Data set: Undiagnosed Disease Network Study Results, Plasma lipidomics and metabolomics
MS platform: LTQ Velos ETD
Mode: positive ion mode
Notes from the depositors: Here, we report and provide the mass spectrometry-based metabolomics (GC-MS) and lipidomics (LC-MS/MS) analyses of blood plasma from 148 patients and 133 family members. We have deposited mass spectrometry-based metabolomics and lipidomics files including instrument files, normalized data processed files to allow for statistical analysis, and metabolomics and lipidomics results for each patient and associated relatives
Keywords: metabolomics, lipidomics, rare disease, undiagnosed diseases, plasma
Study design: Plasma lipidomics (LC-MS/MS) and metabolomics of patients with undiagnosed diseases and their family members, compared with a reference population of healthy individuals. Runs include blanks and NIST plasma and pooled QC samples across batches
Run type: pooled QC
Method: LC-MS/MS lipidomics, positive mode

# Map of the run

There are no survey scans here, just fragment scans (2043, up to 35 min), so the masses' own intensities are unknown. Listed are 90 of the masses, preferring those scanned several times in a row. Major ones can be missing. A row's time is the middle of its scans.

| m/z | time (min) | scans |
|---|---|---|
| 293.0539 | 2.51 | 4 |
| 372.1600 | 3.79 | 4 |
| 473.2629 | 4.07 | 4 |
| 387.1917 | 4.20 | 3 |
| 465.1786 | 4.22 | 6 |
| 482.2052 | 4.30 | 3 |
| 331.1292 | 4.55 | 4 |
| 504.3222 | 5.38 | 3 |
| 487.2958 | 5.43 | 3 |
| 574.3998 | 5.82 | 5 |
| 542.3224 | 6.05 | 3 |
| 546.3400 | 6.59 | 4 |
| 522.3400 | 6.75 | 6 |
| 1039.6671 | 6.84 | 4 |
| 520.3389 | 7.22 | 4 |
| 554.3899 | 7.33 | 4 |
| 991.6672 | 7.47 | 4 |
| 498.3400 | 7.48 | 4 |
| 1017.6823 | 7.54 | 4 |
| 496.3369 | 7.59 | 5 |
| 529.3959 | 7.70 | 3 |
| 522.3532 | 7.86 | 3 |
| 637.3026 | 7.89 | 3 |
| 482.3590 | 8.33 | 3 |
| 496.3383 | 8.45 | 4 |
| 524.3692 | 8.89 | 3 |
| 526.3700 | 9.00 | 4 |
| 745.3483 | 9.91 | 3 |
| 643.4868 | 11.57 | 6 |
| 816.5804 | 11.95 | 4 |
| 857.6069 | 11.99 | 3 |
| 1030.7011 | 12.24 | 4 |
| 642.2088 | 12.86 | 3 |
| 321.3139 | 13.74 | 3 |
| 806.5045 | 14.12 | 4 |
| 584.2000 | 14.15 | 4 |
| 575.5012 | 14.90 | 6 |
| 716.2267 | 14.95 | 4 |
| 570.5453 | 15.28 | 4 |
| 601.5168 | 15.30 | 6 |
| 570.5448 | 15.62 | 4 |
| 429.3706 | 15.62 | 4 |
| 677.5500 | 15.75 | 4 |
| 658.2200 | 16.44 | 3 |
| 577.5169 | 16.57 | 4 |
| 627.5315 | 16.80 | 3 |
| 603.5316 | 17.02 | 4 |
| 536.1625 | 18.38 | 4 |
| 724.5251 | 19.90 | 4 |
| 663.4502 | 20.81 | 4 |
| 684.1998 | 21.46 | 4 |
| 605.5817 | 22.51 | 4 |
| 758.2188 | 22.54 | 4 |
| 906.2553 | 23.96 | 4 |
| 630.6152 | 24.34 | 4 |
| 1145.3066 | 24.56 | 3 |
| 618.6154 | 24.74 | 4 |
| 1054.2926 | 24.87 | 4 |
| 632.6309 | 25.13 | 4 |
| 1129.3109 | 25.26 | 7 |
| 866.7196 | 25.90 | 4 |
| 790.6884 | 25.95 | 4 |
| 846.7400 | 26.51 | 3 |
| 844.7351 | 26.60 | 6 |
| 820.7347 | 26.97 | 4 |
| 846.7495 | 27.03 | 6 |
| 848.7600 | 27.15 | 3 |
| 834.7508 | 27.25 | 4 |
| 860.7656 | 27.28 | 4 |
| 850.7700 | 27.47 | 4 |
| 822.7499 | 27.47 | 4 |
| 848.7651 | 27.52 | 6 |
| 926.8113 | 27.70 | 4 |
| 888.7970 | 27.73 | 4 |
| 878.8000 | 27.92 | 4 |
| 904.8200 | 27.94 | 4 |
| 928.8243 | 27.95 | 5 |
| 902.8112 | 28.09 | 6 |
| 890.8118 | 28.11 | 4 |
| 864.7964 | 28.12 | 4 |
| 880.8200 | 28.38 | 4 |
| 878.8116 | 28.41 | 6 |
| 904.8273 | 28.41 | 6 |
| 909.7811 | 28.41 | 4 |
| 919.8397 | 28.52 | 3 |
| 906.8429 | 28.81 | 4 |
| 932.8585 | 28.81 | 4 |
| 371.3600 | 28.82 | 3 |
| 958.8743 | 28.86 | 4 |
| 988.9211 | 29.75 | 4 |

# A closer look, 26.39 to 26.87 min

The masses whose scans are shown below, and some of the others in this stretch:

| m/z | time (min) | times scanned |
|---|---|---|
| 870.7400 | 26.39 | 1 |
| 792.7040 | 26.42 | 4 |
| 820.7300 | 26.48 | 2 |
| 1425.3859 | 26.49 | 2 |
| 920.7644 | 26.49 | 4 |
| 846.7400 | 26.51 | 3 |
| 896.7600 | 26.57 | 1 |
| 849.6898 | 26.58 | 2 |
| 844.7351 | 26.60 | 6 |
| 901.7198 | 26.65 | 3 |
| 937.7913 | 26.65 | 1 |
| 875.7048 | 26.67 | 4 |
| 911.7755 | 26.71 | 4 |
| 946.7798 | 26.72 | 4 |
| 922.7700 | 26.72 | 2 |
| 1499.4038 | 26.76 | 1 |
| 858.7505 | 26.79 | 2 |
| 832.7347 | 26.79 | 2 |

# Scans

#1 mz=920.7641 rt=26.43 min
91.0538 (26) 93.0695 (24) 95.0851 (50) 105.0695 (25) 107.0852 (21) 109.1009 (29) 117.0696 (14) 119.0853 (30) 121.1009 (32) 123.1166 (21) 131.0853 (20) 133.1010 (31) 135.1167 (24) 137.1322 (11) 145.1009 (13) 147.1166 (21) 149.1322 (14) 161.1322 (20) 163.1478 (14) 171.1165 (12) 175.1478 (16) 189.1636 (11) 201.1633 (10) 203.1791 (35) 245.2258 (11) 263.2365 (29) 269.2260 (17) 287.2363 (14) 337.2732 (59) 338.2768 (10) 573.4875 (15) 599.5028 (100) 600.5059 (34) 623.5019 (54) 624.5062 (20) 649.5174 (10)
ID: [M+NH4]+ of TG 56:8, C59H98O6 (rule-based lipid annotation).
Peak formulas, by exact mass: 91.0538 C7H7+; 93.0695 C7H9+; 95.0851 C7H11+; 105.0695 C8H9+; 107.0852 C8H11+; 109.1009 C8H13+; 117.0696 C9H9+; 119.0853 C9H11+; 121.1009 C9H13+; 123.1166 C9H15+; 131.0853 C10H11+; 133.1010 C10H13+; 135.1167 C10H15+; 137.1322 C10H17+; 145.1009 C11H13+; 147.1166 C11H15+; 149.1322 C11H17+; 161.1322 C12H17+; 163.1478 C12H19+; 171.1165 C13H15+; 175.1478 C13H19+; 189.1636 C14H21+; 201.1633 C15H21+; 203.1791 C15H23+; 245.2258 C18H29+; 263.2365 C18H31O+; 269.2260 C20H29+; 287.2363 C20H31O+; 337.2732 C21H37O3+; 573.4875 C37H65O4+; 599.5028 C39H67O4+; 623.5019 C41H67O4+; 649.5174 C43H69O4+

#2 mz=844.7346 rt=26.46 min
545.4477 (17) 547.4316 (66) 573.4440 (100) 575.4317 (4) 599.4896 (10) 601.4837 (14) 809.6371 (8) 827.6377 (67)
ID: Best ion formula, uncertain: C53H98NO6+.

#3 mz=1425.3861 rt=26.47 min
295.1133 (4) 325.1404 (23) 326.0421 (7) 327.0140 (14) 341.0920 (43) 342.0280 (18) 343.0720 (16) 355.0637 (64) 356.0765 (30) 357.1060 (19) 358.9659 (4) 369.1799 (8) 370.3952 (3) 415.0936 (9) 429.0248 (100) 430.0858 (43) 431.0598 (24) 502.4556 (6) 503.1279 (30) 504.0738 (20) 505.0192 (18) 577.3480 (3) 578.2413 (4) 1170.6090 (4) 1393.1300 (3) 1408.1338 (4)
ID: Likely siloxane background ion. A better scan would help confirm this. Estimated probability 0.93.

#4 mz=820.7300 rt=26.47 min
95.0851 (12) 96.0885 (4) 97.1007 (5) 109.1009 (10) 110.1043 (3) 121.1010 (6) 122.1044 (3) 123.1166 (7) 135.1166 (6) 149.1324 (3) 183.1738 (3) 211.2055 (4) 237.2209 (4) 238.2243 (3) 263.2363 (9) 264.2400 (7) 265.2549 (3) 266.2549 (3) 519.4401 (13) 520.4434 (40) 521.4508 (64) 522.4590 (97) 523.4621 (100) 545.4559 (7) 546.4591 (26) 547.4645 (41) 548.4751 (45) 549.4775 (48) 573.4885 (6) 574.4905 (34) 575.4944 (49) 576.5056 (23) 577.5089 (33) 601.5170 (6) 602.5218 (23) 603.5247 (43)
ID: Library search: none. Formula: undetermined. Low-mass fragments fit 135.1166 C10H15+, 123.1166 C9H15+, 121.1010 C9H13+, 109.1009 C8H13+, 95.0851 C7H11+.

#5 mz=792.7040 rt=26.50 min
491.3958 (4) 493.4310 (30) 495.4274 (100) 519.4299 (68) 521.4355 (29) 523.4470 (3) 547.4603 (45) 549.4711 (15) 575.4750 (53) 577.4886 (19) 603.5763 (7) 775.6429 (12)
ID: Composition C49H94NO6+; not identified further. A better scan would help confirm this. Estimated probability 0.98.
Peak formulas, by exact mass: 519.4299 C32H57NO4+•; 547.4603 C34H61NO4+•; 549.4711 C34H63NO4+•

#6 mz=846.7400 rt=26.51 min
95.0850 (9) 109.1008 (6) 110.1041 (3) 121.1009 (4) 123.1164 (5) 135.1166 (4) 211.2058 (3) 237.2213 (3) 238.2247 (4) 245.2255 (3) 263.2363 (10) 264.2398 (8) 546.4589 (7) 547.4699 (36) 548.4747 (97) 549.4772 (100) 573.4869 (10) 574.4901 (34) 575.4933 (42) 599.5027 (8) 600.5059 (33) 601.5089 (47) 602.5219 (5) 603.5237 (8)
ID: Best ion formula, uncertain: C53H98NO6+. The selected precursor is its M+2 isotope peak.

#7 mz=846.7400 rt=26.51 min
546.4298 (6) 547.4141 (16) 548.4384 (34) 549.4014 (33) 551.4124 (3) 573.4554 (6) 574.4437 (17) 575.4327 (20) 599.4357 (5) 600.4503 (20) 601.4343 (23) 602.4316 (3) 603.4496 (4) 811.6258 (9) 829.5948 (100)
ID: Best ion formula, uncertain: C53H98NO6+. The selected precursor is its M+2 isotope peak.

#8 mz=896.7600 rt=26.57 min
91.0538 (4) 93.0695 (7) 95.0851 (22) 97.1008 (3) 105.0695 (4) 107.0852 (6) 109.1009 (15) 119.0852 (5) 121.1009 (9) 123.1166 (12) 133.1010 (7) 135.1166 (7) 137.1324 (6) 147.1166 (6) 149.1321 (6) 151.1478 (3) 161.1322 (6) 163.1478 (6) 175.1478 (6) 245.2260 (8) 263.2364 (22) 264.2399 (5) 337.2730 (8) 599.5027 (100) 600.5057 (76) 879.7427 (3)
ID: Best ion formula, uncertain: C57H102NO6+.
Peak formulas, by exact mass: 93.0695 C7H9+; 95.0851 C7H11+; 107.0852 C8H11+; 109.1009 C8H13+; 119.0852 C9H11+; 121.1009 C9H13+; 123.1166 C9H15+; 133.1010 C10H13+; 135.1166 C10H15+; 137.1324 C10H17+; 147.1166 C11H15+; 149.1321 C11H17+; 161.1322 C12H17+; 163.1478 C12H19+; 175.1478 C13H19+; 245.2260 C18H29+; 263.2364 C18H31O+; 337.2730 C21H37O3+; 599.5027 C39H67O4+

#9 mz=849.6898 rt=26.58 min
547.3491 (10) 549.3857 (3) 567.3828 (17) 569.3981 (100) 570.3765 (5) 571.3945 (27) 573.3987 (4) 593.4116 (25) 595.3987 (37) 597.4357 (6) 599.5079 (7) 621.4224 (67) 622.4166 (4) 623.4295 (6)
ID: Composition C53H94NaO6+; not identified further. A better scan would help confirm this.

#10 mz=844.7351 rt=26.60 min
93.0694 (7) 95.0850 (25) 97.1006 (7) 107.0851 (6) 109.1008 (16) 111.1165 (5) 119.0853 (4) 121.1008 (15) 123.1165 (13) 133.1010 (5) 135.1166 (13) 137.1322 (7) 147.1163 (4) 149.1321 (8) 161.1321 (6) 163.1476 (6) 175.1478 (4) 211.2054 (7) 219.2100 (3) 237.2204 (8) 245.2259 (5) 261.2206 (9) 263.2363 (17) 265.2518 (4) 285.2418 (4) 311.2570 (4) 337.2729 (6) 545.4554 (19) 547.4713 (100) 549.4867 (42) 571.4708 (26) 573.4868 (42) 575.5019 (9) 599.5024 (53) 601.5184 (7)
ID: triacylglycerol; TG 50:4; C53H94O6; [M+NH4]+.
Peak formulas, by exact mass: 93.0694 C7H9+; 95.0850 C7H11+; 97.1006 C7H13+; 107.0851 C8H11+; 109.1008 C8H13+; 111.1165 C8H15+; 121.1008 C9H13+; 123.1165 C9H15+; 133.1010 C10H13+; 135.1166 C10H15+; 137.1322 C10H17+; 147.1163 C11H15+; 149.1321 C11H17+; 161.1321 C12H17+; 163.1476 C12H19+; 175.1478 C13H19+; 211.2054 C14H27O+; 237.2204 C16H29O+; 245.2259 C18H29+; 261.2206 C18H29O+; 263.2363 C18H31O+; 265.2518 C18H33O+; 311.2570 C19H35O3+; 337.2729 C21H37O3+; 545.4554 C35H61O4+; 547.4713 C35H63O4+; 549.4867 C35H65O4+; 571.4708 C37H63O4+; 573.4868 C37H65O4+; 575.5019 C37H67O4+; 599.5024 C39H67O4+; 601.5184 C39H69O4+

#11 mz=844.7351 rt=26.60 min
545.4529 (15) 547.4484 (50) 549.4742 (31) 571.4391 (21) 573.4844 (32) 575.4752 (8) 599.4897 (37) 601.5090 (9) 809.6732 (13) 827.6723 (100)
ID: Best ion formula, uncertain: C53H98NO6+. A better scan would help confirm this. Some main peaks are unassigned, so the spectrum may be mixed.

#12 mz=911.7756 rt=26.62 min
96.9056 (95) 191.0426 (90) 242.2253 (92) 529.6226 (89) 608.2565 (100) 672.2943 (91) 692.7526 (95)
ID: Best ion formula, uncertain: C57H103N2O6+. This ion alone may not settle the call.

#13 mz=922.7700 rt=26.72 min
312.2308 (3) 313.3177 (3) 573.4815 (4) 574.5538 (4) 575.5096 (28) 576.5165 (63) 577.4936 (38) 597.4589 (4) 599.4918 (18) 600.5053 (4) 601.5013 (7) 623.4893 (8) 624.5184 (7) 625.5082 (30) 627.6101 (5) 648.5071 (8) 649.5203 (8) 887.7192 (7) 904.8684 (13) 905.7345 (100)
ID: Best ion formula, uncertain: C59H102NO6+. The selected precursor is its M+2 isotope peak. Estimated probability 0.77.

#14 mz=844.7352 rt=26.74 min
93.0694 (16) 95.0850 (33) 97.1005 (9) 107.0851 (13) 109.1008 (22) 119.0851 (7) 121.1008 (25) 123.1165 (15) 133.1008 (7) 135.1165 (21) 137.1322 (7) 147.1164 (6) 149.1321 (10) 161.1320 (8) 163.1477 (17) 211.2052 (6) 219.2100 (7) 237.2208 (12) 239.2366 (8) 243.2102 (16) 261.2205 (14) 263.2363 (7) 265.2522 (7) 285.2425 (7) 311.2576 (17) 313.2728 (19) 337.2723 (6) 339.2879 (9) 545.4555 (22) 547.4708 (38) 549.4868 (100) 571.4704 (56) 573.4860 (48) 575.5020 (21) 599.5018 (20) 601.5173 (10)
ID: Level 3: TG 50:4 | C53H94O6 | [M+NH4]+.
Peak formulas, by exact mass: 93.0694 C7H9+; 95.0850 C7H11+; 97.1005 C7H13+; 107.0851 C8H11+; 109.1008 C8H13+; 119.0851 C9H11+; 121.1008 C9H13+; 123.1165 C9H15+; 133.1008 C10H13+; 135.1165 C10H15+; 137.1322 C10H17+; 147.1164 C11H15+; 149.1321 C11H17+; 161.1320 C12H17+; 163.1477 C12H19+; 211.2052 C14H27O+; 219.2100 C16H27+; 237.2208 C16H29O+; 239.2366 C16H31O+; 243.2102 C18H27+; 261.2205 C18H29O+; 263.2363 C18H31O+; 265.2522 C18H33O+; 285.2425 C17H33O3+; 311.2576 C19H35O3+; 313.2728 C19H37O3+; 337.2723 C21H37O3+; 339.2879 C21H39O3+; 545.4555 C35H61O4+; 547.4708 C35H63O4+; 549.4868 C35H65O4+; 571.4704 C37H63O4+; 573.4860 C37H65O4+; 575.5020 C37H67O4+; 599.5018 C39H67O4+; 601.5173 C39H69O4+

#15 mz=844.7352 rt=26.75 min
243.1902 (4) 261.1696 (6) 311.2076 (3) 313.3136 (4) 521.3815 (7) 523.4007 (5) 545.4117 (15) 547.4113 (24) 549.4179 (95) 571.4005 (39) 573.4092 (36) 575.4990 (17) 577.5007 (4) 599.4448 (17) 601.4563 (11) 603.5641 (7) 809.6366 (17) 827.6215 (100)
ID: Composition C53H98NO6+; not identified further. A better scan would help confirm this. Some main peaks are unassigned, so the spectrum may be mixed.

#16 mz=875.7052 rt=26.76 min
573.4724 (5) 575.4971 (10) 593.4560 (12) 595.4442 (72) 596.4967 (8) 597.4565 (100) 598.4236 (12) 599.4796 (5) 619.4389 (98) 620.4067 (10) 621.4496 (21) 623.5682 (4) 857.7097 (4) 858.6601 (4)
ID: Composition C55H96NaO6+; not identified further. A better scan would help confirm this.

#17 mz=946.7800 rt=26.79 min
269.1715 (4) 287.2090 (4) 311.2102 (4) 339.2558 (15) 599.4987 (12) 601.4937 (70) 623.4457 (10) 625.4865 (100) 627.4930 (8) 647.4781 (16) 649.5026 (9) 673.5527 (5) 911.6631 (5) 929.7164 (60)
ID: Best ion formula, uncertain: C61H104NO6+.

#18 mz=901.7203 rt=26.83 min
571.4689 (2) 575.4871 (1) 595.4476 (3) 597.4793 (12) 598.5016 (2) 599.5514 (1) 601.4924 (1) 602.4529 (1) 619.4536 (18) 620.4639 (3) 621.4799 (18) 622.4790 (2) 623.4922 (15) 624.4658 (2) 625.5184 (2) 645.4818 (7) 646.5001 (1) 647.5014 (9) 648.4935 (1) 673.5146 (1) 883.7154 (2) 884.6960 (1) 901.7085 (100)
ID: Best ion formula, uncertain: C57H98NaO6+. A better scan would help confirm this.

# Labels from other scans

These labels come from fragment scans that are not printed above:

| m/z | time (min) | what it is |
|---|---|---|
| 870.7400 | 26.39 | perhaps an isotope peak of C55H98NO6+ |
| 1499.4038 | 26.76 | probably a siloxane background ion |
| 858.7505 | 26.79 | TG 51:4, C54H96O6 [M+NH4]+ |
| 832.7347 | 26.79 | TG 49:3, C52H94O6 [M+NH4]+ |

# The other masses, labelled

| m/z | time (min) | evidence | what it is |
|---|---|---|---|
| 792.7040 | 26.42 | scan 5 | probably C49H94NO6+ |
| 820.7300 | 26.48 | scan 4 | unknown |
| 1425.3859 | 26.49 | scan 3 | probably a siloxane background ion |
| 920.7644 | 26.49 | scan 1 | TG 56:8, C59H98O6 [M+NH4]+ |
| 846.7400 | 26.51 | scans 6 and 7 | perhaps an isotope peak of C53H98NO6+ |
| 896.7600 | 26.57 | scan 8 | tentatively C57H102NO6+ |
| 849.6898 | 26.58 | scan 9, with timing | probably [M+Na]+ of the molecule that gives 844.7351 (TG 50:4) |
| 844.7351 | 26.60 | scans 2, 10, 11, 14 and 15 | TG 50:4, C53H94O6 [M+NH4]+ |
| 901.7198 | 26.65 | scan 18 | tentatively C57H98NaO6+ |
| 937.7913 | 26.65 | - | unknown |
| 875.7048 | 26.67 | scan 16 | probably C55H96NaO6+ |
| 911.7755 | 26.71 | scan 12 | tentatively C57H103N2O6+ |
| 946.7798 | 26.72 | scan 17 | tentatively C61H104NO6+ |
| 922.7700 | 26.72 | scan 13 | perhaps an isotope peak of C59H102NO6+ |

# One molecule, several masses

- At 26.60 min, 2 masses probably come from one molecule, TG 50:4 (C53H94O6): 844.7351 [M+NH4]+ and 849.6898 [M+Na]+.